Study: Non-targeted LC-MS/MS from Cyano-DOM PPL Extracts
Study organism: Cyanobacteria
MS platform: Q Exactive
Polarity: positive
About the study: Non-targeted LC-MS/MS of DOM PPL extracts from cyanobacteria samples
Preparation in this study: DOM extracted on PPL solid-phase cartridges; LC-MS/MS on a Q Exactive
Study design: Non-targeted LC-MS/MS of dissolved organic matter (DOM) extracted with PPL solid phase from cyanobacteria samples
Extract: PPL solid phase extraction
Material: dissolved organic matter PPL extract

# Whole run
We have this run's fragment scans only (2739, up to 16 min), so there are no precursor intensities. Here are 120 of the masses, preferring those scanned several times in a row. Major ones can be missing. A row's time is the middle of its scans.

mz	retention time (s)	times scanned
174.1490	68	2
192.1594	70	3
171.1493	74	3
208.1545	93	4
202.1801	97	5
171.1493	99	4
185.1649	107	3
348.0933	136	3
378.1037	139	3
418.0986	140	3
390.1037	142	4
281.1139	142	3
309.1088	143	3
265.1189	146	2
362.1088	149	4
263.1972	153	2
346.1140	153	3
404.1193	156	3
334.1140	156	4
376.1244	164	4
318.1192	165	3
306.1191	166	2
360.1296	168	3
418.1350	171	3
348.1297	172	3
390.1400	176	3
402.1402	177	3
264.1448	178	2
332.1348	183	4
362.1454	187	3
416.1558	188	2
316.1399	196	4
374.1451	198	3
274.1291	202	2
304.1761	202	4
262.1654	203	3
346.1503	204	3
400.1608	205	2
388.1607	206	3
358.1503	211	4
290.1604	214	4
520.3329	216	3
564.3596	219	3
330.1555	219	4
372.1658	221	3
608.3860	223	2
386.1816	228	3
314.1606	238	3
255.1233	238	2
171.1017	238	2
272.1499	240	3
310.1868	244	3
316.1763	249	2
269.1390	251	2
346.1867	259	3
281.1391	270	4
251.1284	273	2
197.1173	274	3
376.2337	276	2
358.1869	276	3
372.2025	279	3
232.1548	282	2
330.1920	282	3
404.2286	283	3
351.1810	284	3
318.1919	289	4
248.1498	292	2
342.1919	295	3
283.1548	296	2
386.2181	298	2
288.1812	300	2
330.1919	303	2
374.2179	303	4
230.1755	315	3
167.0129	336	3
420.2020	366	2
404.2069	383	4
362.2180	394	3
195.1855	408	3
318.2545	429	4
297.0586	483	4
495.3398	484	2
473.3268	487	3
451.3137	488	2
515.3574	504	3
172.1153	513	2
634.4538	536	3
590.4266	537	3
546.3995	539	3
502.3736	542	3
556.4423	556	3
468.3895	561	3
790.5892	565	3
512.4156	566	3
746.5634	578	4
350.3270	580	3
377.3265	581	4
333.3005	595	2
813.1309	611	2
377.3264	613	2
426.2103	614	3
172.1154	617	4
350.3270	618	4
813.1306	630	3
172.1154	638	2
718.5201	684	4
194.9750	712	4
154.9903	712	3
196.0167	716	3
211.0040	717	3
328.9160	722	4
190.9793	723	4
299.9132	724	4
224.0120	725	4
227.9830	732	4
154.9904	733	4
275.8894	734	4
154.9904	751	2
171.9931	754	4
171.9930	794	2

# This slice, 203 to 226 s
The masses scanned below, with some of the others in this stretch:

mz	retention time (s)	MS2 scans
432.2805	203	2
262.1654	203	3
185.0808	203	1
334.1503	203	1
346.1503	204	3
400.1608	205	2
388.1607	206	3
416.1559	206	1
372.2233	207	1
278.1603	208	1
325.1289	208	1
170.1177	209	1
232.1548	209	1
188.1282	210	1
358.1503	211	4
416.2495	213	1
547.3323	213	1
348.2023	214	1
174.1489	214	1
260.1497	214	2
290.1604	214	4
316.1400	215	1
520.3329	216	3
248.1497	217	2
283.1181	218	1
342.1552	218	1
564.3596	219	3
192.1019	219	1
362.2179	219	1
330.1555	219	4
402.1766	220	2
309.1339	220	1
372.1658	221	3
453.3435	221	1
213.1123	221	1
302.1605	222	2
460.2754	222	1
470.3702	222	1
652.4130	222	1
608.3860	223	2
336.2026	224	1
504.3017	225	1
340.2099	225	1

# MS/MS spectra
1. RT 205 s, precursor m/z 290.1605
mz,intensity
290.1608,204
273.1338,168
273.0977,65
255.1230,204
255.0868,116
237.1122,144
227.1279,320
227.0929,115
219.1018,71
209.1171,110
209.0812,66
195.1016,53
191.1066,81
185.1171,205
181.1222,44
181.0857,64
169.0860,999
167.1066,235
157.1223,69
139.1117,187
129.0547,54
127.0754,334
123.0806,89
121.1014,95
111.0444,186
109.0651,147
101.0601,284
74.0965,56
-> Composition C13H24NO6+; not identified further.
Annotated peaks:
101.0601: C5H9O2+
109.0651: C7H9O+
111.0444: C6H7O2+
121.1014: C9H13+
123.0806: C8H11O+
127.0754: C7H11O2+
129.0547: C6H9O3+
139.1117: C9H15O+
157.1223: C9H17O2+
167.1066: C10H15O2+
169.0860: C9H13O3+
181.0857: C10H13O3+
181.1222: C11H17O2+
185.1171: C10H17O3+
191.1066: C12H15O2+
195.1016: C11H15O3+
209.0812: C11H13O4+
209.1171: C12H17O3+
219.1018: C13H15O3+
227.0929: C11H15O5+
227.1279: C12H19O4+ loss of CH5NO2
237.1122: C13H17O4+ loss of 2 H2O + NH3
255.1230: C13H19O5+ loss of H2O + NH3
273.1338: C13H21O6+ loss of NH3
290.1608: C13H24NO6+ (precursor)

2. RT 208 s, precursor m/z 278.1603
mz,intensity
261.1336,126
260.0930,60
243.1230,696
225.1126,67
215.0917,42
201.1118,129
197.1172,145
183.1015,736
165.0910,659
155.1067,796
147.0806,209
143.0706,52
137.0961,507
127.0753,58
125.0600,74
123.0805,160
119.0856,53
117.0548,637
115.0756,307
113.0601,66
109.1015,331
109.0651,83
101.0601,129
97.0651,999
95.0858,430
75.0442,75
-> Composition C12H24NO6+; not identified further.
Annotated peaks:
75.0442: C3H7O2+
95.0858: C7H11+
97.0651: C6H9O+
101.0601: C5H9O2+
109.0651: C7H9O+
109.1015: C8H13+
113.0601: C6H9O2+
115.0756: C6H11O2+
117.0548: C5H9O3+
119.0856: C9H11+
123.0805: C8H11O+
125.0600: C7H9O2+
127.0753: C7H11O2+
137.0961: C9H13O+
143.0706: C7H11O3+
147.0806: C10H11O+
155.1067: C9H15O2+
165.0910: C10H13O2+
183.1015: C10H15O3+
197.1172: C11H17O3+
201.1118: C10H17O4+ loss of C2H7NO2
215.0917: C10H15O5+
225.1126: C12H17O4+ loss of 2 H2O + NH3
243.1230: C12H19O5+ loss of H2O + NH3
261.1336: C12H21O6+ loss of NH3

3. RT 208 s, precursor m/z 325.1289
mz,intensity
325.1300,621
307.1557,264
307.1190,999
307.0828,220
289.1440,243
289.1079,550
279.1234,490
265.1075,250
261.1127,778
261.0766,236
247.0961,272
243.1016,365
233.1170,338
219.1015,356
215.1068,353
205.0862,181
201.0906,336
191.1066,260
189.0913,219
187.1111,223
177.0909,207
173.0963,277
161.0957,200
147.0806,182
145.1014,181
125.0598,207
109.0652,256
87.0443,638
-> Composition C16H21O7+; not identified further. May be an in-source fragment.
Annotated peaks:
87.0443: C4H7O2+
109.0652: C7H9O+
125.0598: C7H9O2+
145.1014: C11H13+
147.0806: C10H11O+
161.0957: C11H13O+
173.0963: C12H13O+
177.0909: C11H13O2+
187.1111: C13H15O+
189.0913: C12H13O2+
191.1066: C12H15O2+
201.0906: C13H13O2+
205.0862: C12H13O3+
215.1068: C14H15O2+
219.1015: C13H15O3+
233.1170: C14H17O3+ loss of C2H4O4
243.1016: C15H15O3+
247.0961: C14H15O4+ loss of C2H6O3
261.0766: C14H13O5+
261.1127: C15H17O4+ loss of CH2O2 + H2O
265.1075: C14H17O5+ loss of C2H4O2
279.1234: C15H19O5+ loss of CH2O2
289.1079: C16H17O5+ loss of 2 H2O
307.1190: C16H19O6+ loss of H2O
325.1300: C16H21O7+ (precursor)

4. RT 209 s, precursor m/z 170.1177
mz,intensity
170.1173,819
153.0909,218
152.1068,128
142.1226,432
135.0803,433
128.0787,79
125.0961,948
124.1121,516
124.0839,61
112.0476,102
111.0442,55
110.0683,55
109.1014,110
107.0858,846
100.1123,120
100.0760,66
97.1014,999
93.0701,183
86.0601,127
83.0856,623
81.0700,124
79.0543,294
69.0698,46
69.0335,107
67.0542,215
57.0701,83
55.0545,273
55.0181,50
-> Composition C9H16NO2+; not identified further.
Annotated peaks:
55.0181: C3H3O+
55.0545: C4H7+
57.0701: C4H9+
67.0542: C5H7+
69.0335: C4H5O+
69.0698: C5H9+
79.0543: C6H7+ loss of C3H9NO2
81.0700: C6H9+ loss of C3H7NO2
83.0856: C6H11+ loss of C3H5NO2
86.0601: C4H8NO+ loss of C5H8O
93.0701: C7H9+ loss of C2H7NO2
97.1014: C7H13+ loss of C2H3NO2
100.0760: C5H10NO+ loss of C4H6O
100.1123: C6H14N+ loss of C3H2O2
107.0858: C8H11+ loss of CH5NO2
109.1014: C8H13+ loss of CH3NO2
111.0442: C6H7O2+ loss of C3H9N
124.1121: C8H14N+ loss of CH2O2
125.0961: C8H13O+ loss of CH3NO
135.0803: C9H11O+ loss of H2O + NH3
142.1226: C8H16NO+ loss of CO
152.1068: C9H14NO+ loss of H2O
153.0909: C9H13O2+ loss of NH3
170.1173: C9H16NO2+ (precursor)

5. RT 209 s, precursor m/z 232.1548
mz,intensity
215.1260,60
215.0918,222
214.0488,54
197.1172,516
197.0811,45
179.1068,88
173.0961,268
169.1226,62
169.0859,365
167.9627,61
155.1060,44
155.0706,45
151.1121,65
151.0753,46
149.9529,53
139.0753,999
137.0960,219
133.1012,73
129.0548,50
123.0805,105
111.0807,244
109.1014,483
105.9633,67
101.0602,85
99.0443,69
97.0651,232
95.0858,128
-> Composition C11H22NO4+; not identified further.
Annotated peaks:
95.0858: C7H11+
97.0651: C6H9O+
99.0443: C5H7O2+
101.0602: C5H9O2+
109.1014: C8H13+
111.0807: C7H11O+
123.0805: C8H11O+
129.0548: C6H9O3+
133.1012: C10H13+
137.0960: C9H13O+
139.0753: C8H11O2+
151.0753: C9H11O2+
151.1121: C10H15O+
155.0706: C8H11O3+
155.1060: C9H15O2+ loss of C2H7NO2
169.0859: C9H13O3+
169.1226: C10H17O2+ loss of CH5NO2
179.1068: C11H15O2+ loss of 2 H2O + NH3
197.1172: C11H17O3+ loss of H2O + NH3

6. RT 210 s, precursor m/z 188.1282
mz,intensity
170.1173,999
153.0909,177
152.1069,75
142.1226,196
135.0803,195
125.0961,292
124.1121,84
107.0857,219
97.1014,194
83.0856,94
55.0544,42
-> [M+H]+ of C9H17NO3; best candidate, uncertain: 9-amino-9-oxononanoic acid, NC(=O)CCCCCCCC(=O)O.
Candidates for C9H17NO3 [M+H]+, with the chance of each:
9-amino-9-oxononanoic acid, NC(=O)CCCCCCCC(=O)O 0.53
8-amino-7-oxononanoic acid, CC(N)C(=O)CCCCCC(=O)O 0.07
8-amino-2-methyl-8-oxooctanoic acid, CC(CCCCCC(N)=O)C(=O)O 0.05
other 0.35
Annotated peaks:
55.0544: C4H7+
83.0856: C6H11+
97.1014: C7H13+ loss of C2H5NO3
107.0857: C8H11+
124.1121: C8H14N+ loss of CH2O2 + H2O
125.0961: C8H13O+ loss of CH5NO2
135.0803: C9H11O+ loss of 2 H2O + NH3
142.1226: C8H16NO+ loss of CH2O2
152.1069: C9H14NO+ loss of 2 H2O
153.0909: C9H13O2+ loss of H2O + NH3
170.1173: C9H16NO2+ loss of H2O

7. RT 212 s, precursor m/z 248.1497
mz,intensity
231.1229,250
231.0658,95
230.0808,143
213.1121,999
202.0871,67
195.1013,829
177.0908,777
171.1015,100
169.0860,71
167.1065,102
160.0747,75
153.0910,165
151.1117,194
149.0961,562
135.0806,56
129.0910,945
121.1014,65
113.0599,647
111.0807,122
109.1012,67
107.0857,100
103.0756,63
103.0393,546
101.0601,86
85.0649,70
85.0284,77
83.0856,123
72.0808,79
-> Composition C11H22NO5+; not identified further.
Annotated peaks:
83.0856: C6H11+
85.0284: C4H5O2+
85.0649: C5H9O+
101.0601: C5H9O2+
103.0393: C4H7O3+
103.0756: C5H11O2+
107.0857: C8H11+
109.1012: C8H13+
111.0807: C7H11O+
113.0599: C6H9O2+
121.1014: C9H13+
129.0910: C7H13O2+
135.0806: C9H11O+
149.0961: C10H13O+
151.1117: C10H15O+
153.0910: C9H13O2+
160.0747: C10H10NO+
167.1065: C10H15O2+
169.0860: C9H13O3+
171.1015: C9H15O3+ loss of C2H7NO2
177.0908: C11H13O2+
195.1013: C11H15O3+ loss of 2 H2O + NH3
213.1121: C11H17O4+ loss of H2O + NH3
231.1229: C11H19O5+ loss of NH3

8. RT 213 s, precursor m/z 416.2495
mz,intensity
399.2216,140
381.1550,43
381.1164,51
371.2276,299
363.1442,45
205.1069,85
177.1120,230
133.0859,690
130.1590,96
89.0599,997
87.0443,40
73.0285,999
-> C17H38NO10+; most likely C17H34O10 as [M+NH4]+. No structure assigned.
Candidates for C17H34O10 [M+NH4]+, with the chance of each:
O=C(O)CCOCCOCCOCCOCCOCCOCCOCCO 0.07
O=COCCOCCOCCOCCOCCOCCOCCOCCO (in silico) 0.06
other 0.87
Annotated peaks:
73.0285: C3H5O2+
87.0443: C4H7O2+
89.0599: C4H9O2+
133.0859: C6H13O3+
177.1120: C8H17O4+
205.1069: C9H17O5+
371.2276: C16H35O9+ loss of CH3NO
399.2216: C17H35O10+ loss of NH3

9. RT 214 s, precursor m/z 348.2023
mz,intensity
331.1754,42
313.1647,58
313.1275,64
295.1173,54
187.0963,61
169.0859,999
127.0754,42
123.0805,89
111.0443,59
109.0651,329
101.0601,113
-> C16H30NO7+; most likely C16H26O7 as [M+NH4]+. No structure assigned.
Annotated peaks:
101.0601: C5H9O2+
109.0651: C7H9O+
111.0443: C6H7O2+
123.0805: C8H11O+
127.0754: C7H11O2+
169.0859: C9H13O3+
187.0963: C9H15O4+
313.1647: C16H25O6+ loss of H2O + NH3
331.1754: C16H27O7+ loss of NH3

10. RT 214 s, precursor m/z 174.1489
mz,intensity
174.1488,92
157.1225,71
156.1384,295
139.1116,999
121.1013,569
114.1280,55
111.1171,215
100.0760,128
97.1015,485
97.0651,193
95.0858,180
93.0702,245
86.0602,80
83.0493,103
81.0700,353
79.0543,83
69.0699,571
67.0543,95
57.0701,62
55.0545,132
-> Composition C9H20NO2+; not identified further. Class: Fatty Acyls.
Annotated peaks:
55.0545: C4H7+
57.0701: C4H9+
67.0543: C5H7+
69.0699: C5H9+
79.0543: C6H7+
81.0700: C6H9+
83.0493: C5H7O+
86.0602: C4H8NO+ loss of C5H12O
93.0702: C7H9+
95.0858: C7H11+
97.0651: C6H9O+
97.1015: C7H13+ loss of C2H7NO2
100.0760: C5H10NO+ loss of C4H10O
111.1171: C8H15+ loss of CH5NO2
114.1280: C7H16N+ loss of C2H4O2
121.1013: C9H13+ loss of 2 H2O + NH3
139.1116: C9H15O+ loss of H2O + NH3
156.1384: C9H18NO+ loss of H2O
157.1225: C9H17O2+ loss of NH3
174.1488: C9H20NO2+ (precursor)

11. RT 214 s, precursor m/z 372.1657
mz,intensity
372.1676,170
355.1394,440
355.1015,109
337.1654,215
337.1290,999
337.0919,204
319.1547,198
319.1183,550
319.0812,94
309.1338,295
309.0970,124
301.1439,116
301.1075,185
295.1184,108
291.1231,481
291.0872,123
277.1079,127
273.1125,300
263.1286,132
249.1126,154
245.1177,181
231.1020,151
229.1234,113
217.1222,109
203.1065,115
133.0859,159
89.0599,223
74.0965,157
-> C17H26NO8+; most likely C17H22O8 as [M+NH4]+. No structure assigned.
Annotated peaks:
89.0599: C4H9O2+
133.0859: C6H13O3+
203.1065: C13H15O2+
217.1222: C14H17O2+
229.1234: C15H17O2+
231.1020: C14H15O3+
245.1177: C15H17O3+
249.1126: C14H17O4+
263.1286: C15H19O4+
273.1125: C16H17O4+
277.1079: C15H17O5+
291.0872: C15H15O6+
291.1231: C16H19O5+
295.1184: C15H19O6+ loss of C2H7NO2
301.1075: C17H17O5+
309.0970: C15H17O7+
309.1338: C16H21O6+ loss of CH5NO2
319.1183: C17H19O6+ loss of 2 H2O + NH3
337.1290: C17H21O7+ loss of H2O + NH3
355.1394: C17H23O8+ loss of NH3
372.1676: C17H26NO8+ (precursor)

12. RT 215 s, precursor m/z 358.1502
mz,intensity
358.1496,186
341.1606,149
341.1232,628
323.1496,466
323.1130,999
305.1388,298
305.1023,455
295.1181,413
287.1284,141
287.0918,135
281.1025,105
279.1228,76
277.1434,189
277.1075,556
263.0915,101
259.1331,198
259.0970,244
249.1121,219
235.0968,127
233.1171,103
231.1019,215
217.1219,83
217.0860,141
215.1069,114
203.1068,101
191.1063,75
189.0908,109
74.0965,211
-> Composition C16H24NO8+; not identified further.
Annotated peaks:
189.0908: C12H13O2+
191.1063: C12H15O2+
203.1068: C13H15O2+
215.1069: C14H15O2+
217.0860: C13H13O3+
217.1219: C14H17O2+
231.1019: C14H15O3+
233.1171: C14H17O3+
235.0968: C13H15O4+
249.1121: C14H17O4+
259.0970: C15H15O4+
263.0915: C14H15O5+
277.1075: C15H17O5+
279.1228: C15H19O5+ loss of CH5NO3
281.1025: C14H17O6+ loss of C2H7NO2
287.0918: C16H15O5+
295.1181: C15H19O6+ loss of CH5NO2
305.1023: C16H17O6+ loss of 2 H2O + NH3
323.1130: C16H19O7+ loss of H2O + NH3
341.1232: C16H21O8+ loss of NH3
358.1496: C16H24NO8+ (precursor)

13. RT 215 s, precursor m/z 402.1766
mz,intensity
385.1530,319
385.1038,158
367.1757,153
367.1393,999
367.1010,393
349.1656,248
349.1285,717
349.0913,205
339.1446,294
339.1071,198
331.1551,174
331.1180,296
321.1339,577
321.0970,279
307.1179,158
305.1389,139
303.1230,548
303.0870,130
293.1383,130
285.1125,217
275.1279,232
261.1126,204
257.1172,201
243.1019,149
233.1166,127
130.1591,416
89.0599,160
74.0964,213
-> Composition C18H28NO9+; not identified further.
Annotated peaks:
89.0599: C4H9O2+
233.1166: C14H17O3+
243.1019: C15H15O3+
257.1172: C16H17O3+
261.1126: C15H17O4+
275.1279: C16H19O4+
285.1125: C17H17O4+
293.1383: C16H21O5+
303.0870: C16H15O6+
303.1230: C17H19O5+
305.1389: C17H21O5+
307.1179: C16H19O6+
321.0970: C16H17O7+
321.1339: C17H21O6+
331.1180: C18H19O6+
339.1071: C16H19O8+
339.1446: C17H23O7+ loss of CH5NO2
349.1285: C18H21O7+ loss of 2 H2O + NH3
367.1393: C18H23O8+ loss of H2O + NH3

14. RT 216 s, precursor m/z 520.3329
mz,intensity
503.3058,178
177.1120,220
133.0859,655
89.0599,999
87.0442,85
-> Level 2: undecaethylene glycol | C22H46O12 | [M+NH4]+ | OCCOCCOCCOCCOCCOCCOCCOCCOCCOCCOCCO.
Annotated peaks:
87.0442: C4H7O2+
89.0599: C4H9O2+
133.0859: C6H13O3+
177.1120: C8H17O4+
503.3058: C22H47O12+ loss of NH3

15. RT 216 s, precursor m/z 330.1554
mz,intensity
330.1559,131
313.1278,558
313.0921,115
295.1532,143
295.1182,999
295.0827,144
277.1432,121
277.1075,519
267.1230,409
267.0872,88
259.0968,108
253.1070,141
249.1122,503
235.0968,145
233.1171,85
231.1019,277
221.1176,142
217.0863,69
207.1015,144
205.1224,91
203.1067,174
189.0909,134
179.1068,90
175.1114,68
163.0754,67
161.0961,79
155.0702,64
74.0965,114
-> C15H24NO7+; most likely C15H20O7 as [M+NH4]+. No structure assigned.
Annotated peaks:
155.0702: C8H11O3+
161.0961: C11H13O+
163.0754: C10H11O2+
175.1114: C12H15O+
179.1068: C11H15O2+
189.0909: C12H13O2+
203.1067: C13H15O2+
205.1224: C13H17O2+
207.1015: C12H15O3+
217.0863: C13H13O3+
221.1176: C13H17O3+
231.1019: C14H15O3+
233.1171: C14H17O3+
235.0968: C13H15O4+
249.1122: C14H17O4+
253.1070: C13H17O5+ loss of C2H7NO2
259.0968: C15H15O4+
267.0872: C13H15O6+
267.1230: C14H19O5+ loss of CH5NO2
277.1075: C15H17O5+ loss of 2 H2O + NH3
295.1182: C15H19O6+ loss of H2O + NH3
313.1278: C15H21O7+ loss of NH3
330.1559: C15H24NO7+ (precursor)

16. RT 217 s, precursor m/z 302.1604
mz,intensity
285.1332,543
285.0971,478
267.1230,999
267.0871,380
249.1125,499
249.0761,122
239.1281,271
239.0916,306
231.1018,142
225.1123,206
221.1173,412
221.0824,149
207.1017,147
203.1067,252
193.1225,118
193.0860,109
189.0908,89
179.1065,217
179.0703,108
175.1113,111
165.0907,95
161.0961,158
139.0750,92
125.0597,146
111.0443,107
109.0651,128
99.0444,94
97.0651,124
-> C14H24NO6+; most likely C14H20O6 as [M+NH4]+. No structure assigned.
Annotated peaks:
97.0651: C6H9O+
99.0444: C5H7O2+
109.0651: C7H9O+
111.0443: C6H7O2+
125.0597: C7H9O2+
139.0750: C8H11O2+
161.0961: C11H13O+
165.0907: C10H13O2+
175.1113: C12H15O+
179.1065: C11H15O2+
189.0908: C12H13O2+
193.0860: C11H13O3+
193.1225: C12H17O2+
203.1067: C13H15O2+
207.1017: C12H15O3+
221.0824: C12H13O4+
221.1173: C13H17O3+
225.1123: C12H17O4+ loss of C2H7NO2
231.1018: C14H15O3+
239.0916: C12H15O5+
239.1281: C13H19O4+ loss of CH5NO2
249.1125: C14H17O4+ loss of 2 H2O + NH3
267.1230: C14H19O5+ loss of H2O + NH3
285.1332: C14H21O6+ loss of NH3

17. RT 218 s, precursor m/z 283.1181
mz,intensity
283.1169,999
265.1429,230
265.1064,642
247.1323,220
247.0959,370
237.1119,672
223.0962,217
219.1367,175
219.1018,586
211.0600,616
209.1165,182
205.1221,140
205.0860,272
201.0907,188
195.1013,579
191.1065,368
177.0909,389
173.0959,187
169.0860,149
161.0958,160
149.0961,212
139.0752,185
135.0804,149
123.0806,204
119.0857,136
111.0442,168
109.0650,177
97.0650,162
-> C14H19O6+; most likely C14H18O6 as [M+H]+. No structure assigned.
Candidates for C14H18O6 [M+H]+, with the chance of each:
CC1CCC2C(=O)C(=O)OC3OC4(C)CCC1C32OO4 0.41
CC1C(=O)OC2OC3(C)CCC4CC(=O)CC1C42OO3 0.03
other 0.56
Annotated peaks:
97.0650: C6H9O+
109.0650: C7H9O+
111.0442: C6H7O2+
119.0857: C9H11+
123.0806: C8H11O+
135.0804: C9H11O+
139.0752: C8H11O2+
149.0961: C10H13O+
161.0958: C11H13O+
169.0860: C9H13O3+
173.0959: C12H13O+
177.0909: C11H13O2+
191.1065: C12H15O2+ loss of C2H4O4
195.1013: C11H15O3+ loss of C3H4O3
201.0907: C13H13O2+
205.0860: C12H13O3+ loss of C2H6O3
205.1221: C13H17O2+ loss of CH2O4
209.1165: C12H17O3+ loss of C2H2O3
211.0600: C10H11O5+ loss of C4H8O
219.1018: C13H15O3+ loss of CH2O2 + H2O
223.0962: C12H15O4+ loss of C2H4O2
237.1119: C13H17O4+ loss of CH2O2
247.0959: C14H15O4+ loss of 2 H2O
265.1064: C14H17O5+ loss of H2O
283.1169: C14H19O6+ (precursor)

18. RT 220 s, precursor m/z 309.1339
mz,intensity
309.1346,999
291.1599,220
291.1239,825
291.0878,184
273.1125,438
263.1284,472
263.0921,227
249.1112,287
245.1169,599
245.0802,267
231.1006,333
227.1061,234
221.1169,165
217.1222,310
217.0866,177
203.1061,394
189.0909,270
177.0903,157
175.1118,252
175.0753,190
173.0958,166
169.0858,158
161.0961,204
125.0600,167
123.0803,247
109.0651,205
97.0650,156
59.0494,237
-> Composition C16H21O6+; not identified further.
Annotated peaks:
59.0494: C3H7O+
97.0650: C6H9O+
109.0651: C7H9O+
123.0803: C8H11O+
125.0600: C7H9O2+
161.0961: C11H13O+
169.0858: C9H13O3+
173.0958: C12H13O+
175.0753: C11H11O2+
175.1118: C12H15O+
177.0903: C11H13O2+
189.0909: C12H13O2+
203.1061: C13H15O2+
217.0866: C13H13O3+ loss of C3H8O3
217.1222: C14H17O2+ loss of C2H4O4
221.1169: C13H17O3+ loss of C3H4O3
227.1061: C15H15O2+
231.1006: C14H15O3+ loss of C2H6O3
245.0802: C14H13O4+
245.1169: C15H17O3+ loss of CH2O2 + H2O
249.1112: C14H17O4+ loss of C2H4O2
263.0921: C14H15O5+ loss of C2H6O
263.1284: C15H19O4+ loss of CH2O2
273.1125: C16H17O4+ loss of 2 H2O
291.1239: C16H19O5+ loss of H2O
309.1346: C16H21O6+ (precursor)

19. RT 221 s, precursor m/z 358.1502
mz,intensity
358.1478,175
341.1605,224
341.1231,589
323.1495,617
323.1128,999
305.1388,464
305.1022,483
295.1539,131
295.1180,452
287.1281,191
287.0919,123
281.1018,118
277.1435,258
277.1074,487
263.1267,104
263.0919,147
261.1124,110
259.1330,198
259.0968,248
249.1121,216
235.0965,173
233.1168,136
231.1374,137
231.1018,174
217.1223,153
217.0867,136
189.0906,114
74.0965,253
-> Composition C16H24NO8+; not identified further.
Annotated peaks:
189.0906: C12H13O2+
217.0867: C13H13O3+
217.1223: C14H17O2+
231.1018: C14H15O3+
231.1374: C15H19O2+
233.1168: C14H17O3+
235.0965: C13H15O4+
249.1121: C14H17O4+
259.0968: C15H15O4+
261.1124: C15H17O4+
263.0919: C14H15O5+
263.1267: C15H19O4+ loss of CH5NO4
277.1074: C15H17O5+
281.1018: C14H17O6+ loss of C2H7NO2
287.0919: C16H15O5+
295.1180: C15H19O6+ loss of CH5NO2
305.1022: C16H17O6+ loss of 2 H2O + NH3
323.1128: C16H19O7+ loss of H2O + NH3
341.1231: C16H21O8+ loss of NH3
358.1478: C16H24NO8+ (precursor)

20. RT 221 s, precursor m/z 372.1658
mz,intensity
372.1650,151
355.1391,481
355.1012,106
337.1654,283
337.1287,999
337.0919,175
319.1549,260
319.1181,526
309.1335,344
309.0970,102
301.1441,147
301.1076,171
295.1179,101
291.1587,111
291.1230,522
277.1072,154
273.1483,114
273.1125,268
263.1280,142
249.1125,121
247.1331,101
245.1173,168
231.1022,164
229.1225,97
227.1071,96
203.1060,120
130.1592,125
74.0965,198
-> C17H26NO8+; most likely C17H22O8 as [M+NH4]+. No structure assigned.
Annotated peaks:
203.1060: C13H15O2+
227.1071: C15H15O2+
229.1225: C15H17O2+
231.1022: C14H15O3+
245.1173: C15H17O3+
247.1331: C15H19O3+
249.1125: C14H17O4+
263.1280: C15H19O4+
273.1125: C16H17O4+
277.1072: C15H17O5+
291.1230: C16H19O5+
295.1179: C15H19O6+ loss of C2H7NO2
301.1076: C17H17O5+
309.0970: C15H17O7+
309.1335: C16H21O6+ loss of CH5NO2
319.1181: C17H19O6+ loss of 2 H2O + NH3
337.1287: C17H21O7+ loss of H2O + NH3
355.1391: C17H23O8+ loss of NH3
372.1650: C17H26NO8+ (precursor)

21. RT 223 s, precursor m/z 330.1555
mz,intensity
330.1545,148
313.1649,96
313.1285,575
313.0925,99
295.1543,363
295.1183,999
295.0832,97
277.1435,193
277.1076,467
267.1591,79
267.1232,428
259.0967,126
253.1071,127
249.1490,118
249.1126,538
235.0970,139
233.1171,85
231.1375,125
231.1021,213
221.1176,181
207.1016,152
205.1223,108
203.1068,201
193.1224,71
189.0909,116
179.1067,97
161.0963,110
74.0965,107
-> C15H24NO7+; most likely C15H20O7 as [M+NH4]+. No structure assigned.
Annotated peaks:
161.0963: C11H13O+
179.1067: C11H15O2+
189.0909: C12H13O2+
193.1224: C12H17O2+
203.1068: C13H15O2+
205.1223: C13H17O2+
207.1016: C12H15O3+
221.1176: C13H17O3+
231.1021: C14H15O3+
233.1171: C14H17O3+
235.0970: C13H15O4+
249.1126: C14H17O4+
253.1071: C13H17O5+ loss of C2H7NO2
259.0967: C15H15O4+
267.1232: C14H19O5+ loss of CH5NO2
277.1076: C15H17O5+ loss of 2 H2O + NH3
295.1183: C15H19O6+ loss of H2O + NH3
313.1285: C15H21O7+ loss of NH3
330.1545: C15H24NO7+ (precursor)

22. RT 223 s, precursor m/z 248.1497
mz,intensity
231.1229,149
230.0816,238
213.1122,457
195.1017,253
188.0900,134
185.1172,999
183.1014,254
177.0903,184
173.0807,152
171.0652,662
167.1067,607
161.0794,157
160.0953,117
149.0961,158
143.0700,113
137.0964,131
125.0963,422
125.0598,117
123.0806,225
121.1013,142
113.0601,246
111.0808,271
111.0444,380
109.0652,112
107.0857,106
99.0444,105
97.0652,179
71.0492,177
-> C11H22NO5+; most likely C11H18O5 as [M+NH4]+. No structure assigned.
Annotated peaks:
71.0492: C4H7O+
97.0652: C6H9O+
99.0444: C5H7O2+
107.0857: C8H11+
109.0652: C7H9O+
111.0444: C6H7O2+
111.0808: C7H11O+
113.0601: C6H9O2+
121.1013: C9H13+
123.0806: C8H11O+
125.0598: C7H9O2+
125.0963: C8H13O+
137.0964: C9H13O+
143.0700: C7H11O3+
149.0961: C10H13O+
167.1067: C10H15O2+
171.0652: C8H11O4+
173.0807: C8H13O4+ loss of C3H9NO
177.0903: C11H13O2+
183.1014: C10H15O3+
185.1172: C10H17O3+ loss of CH5NO2
195.1017: C11H15O3+ loss of 2 H2O + NH3
213.1122: C11H17O4+ loss of H2O + NH3
231.1229: C11H19O5+ loss of NH3

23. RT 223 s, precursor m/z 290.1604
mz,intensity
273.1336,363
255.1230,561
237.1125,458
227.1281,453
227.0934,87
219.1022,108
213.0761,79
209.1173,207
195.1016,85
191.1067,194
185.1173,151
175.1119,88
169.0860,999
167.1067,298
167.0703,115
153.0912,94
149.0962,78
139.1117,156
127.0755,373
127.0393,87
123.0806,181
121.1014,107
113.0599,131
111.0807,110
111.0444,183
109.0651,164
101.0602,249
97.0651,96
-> Composition C13H24NO6+; not identified further.
Annotated peaks:
97.0651: C6H9O+
101.0602: C5H9O2+
109.0651: C7H9O+
111.0444: C6H7O2+
111.0807: C7H11O+
113.0599: C6H9O2+
121.1014: C9H13+
123.0806: C8H11O+
127.0393: C6H7O3+
127.0755: C7H11O2+
139.1117: C9H15O+
149.0962: C10H13O+
153.0912: C9H13O2+
167.1067: C10H15O2+
169.0860: C9H13O3+
175.1119: C12H15O+
185.1173: C10H17O3+
191.1067: C12H15O2+
195.1016: C11H15O3+
209.1173: C12H17O3+
213.0761: C10H13O5+
219.1022: C13H15O3+
227.1281: C12H19O4+ loss of CH5NO2
237.1125: C13H17O4+ loss of 2 H2O + NH3
255.1230: C13H19O5+ loss of H2O + NH3
273.1336: C13H21O6+ loss of NH3

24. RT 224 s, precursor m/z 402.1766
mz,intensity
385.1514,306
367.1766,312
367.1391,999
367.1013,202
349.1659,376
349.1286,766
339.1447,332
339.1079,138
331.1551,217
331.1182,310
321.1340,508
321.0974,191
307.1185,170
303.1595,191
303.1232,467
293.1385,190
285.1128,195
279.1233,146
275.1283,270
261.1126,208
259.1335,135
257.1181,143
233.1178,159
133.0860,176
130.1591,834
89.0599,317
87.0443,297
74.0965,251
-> Composition C18H28NO9+; not identified further.
Annotated peaks:
87.0443: C4H7O2+
89.0599: C4H9O2+
133.0860: C6H13O3+
233.1178: C14H17O3+
257.1181: C16H17O3+
259.1335: C16H19O3+
261.1126: C15H17O4+
275.1283: C16H19O4+
279.1233: C15H19O5+
285.1128: C17H17O4+
293.1385: C16H21O5+
303.1232: C17H19O5+
307.1185: C16H19O6+
321.0974: C16H17O7+
321.1340: C17H21O6+
331.1182: C18H19O6+
339.1079: C16H19O8+
339.1447: C17H23O7+ loss of CH5NO2
349.1286: C18H21O7+ loss of 2 H2O + NH3
367.1391: C18H23O8+ loss of H2O + NH3
385.1514: C18H25O9+ loss of NH3

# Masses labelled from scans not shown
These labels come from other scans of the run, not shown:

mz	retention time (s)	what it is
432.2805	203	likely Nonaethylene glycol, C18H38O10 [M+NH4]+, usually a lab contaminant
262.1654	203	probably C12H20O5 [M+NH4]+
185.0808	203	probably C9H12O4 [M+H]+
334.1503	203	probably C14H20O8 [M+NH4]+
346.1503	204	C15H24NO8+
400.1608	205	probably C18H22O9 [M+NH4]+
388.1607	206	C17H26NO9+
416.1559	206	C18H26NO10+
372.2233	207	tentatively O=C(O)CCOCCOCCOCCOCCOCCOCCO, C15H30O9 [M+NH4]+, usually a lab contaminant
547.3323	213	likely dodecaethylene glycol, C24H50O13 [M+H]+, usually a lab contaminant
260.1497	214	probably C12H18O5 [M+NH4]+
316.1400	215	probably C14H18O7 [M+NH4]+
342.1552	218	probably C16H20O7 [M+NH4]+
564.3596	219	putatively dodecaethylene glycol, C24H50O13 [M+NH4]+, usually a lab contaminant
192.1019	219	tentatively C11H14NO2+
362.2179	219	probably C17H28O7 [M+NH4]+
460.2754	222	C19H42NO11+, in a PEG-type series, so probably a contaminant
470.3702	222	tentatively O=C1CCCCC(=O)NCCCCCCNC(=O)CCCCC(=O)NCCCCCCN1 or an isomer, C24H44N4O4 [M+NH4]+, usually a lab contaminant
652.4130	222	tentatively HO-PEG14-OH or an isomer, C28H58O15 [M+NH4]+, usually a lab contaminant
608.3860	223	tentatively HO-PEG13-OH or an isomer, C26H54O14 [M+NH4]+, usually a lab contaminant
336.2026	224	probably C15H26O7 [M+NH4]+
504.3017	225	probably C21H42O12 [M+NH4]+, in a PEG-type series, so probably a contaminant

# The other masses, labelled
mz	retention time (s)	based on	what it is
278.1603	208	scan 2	C12H24NO6+
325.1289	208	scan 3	C16H21O7+
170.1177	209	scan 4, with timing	probably [M+H-H2O]+ of the molecule that gives 188.1282 (tentatively 9-amino-9-oxononanoic acid)
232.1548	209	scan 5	C11H22NO4+
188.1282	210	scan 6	tentatively 9-amino-9-oxononanoic acid, C9H17NO3 [M+H]+
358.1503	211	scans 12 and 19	C16H24NO8+
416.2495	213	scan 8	probably C17H34O10 [M+NH4]+, in a PEG-type series, so probably a contaminant
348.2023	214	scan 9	probably C16H26O7 [M+NH4]+
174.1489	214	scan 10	C9H20NO2+
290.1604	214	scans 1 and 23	C13H24NO6+
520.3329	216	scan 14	putatively undecaethylene glycol, C22H46O12 [M+NH4]+, usually a lab contaminant
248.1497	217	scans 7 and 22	probably C11H18O5 [M+NH4]+
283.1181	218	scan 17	probably C14H18O6 [M+H]+
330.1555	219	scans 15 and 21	probably C15H20O7 [M+NH4]+
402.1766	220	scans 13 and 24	C18H28NO9+
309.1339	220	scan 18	C16H21O6+
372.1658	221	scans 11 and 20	probably C17H22O8 [M+NH4]+
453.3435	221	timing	probably [M+H]+ of the molecule that gives 470.3702 (tentatively O=C1CCCCC(=O)NCCCCCCNC(=O)CCCCC(=O)NCCCCCCN1 or an isomer), usually a lab contaminant
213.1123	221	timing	probably [M+H-H2O]+ of the molecule that gives 248.1497 (C11H18O5)
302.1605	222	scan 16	probably C14H20O6 [M+NH4]+
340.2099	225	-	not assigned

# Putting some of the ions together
- At 210 s, 2 masses probably come from one molecule, tentatively 9-amino-9-oxononanoic acid (C9H17NO3): 188.1282 [M+H]+ and 170.1177 [M+H-H2O]+.
- At 217 s, 2 masses probably come from one molecule, C11H18O5: 248.1497 [M+NH4]+ and 213.1123 [M+H-H2O]+.
- At 222 s, 2 masses probably come from one molecule, tentatively O=C1CCCCC(=O)NCCCCCCNC(=O)CCCCC(=O)NCCCCCCN1 or an isomer (C24H44N4O4), usually a lab contaminant: 470.3702 [M+NH4]+ and 453.3435 [M+H]+.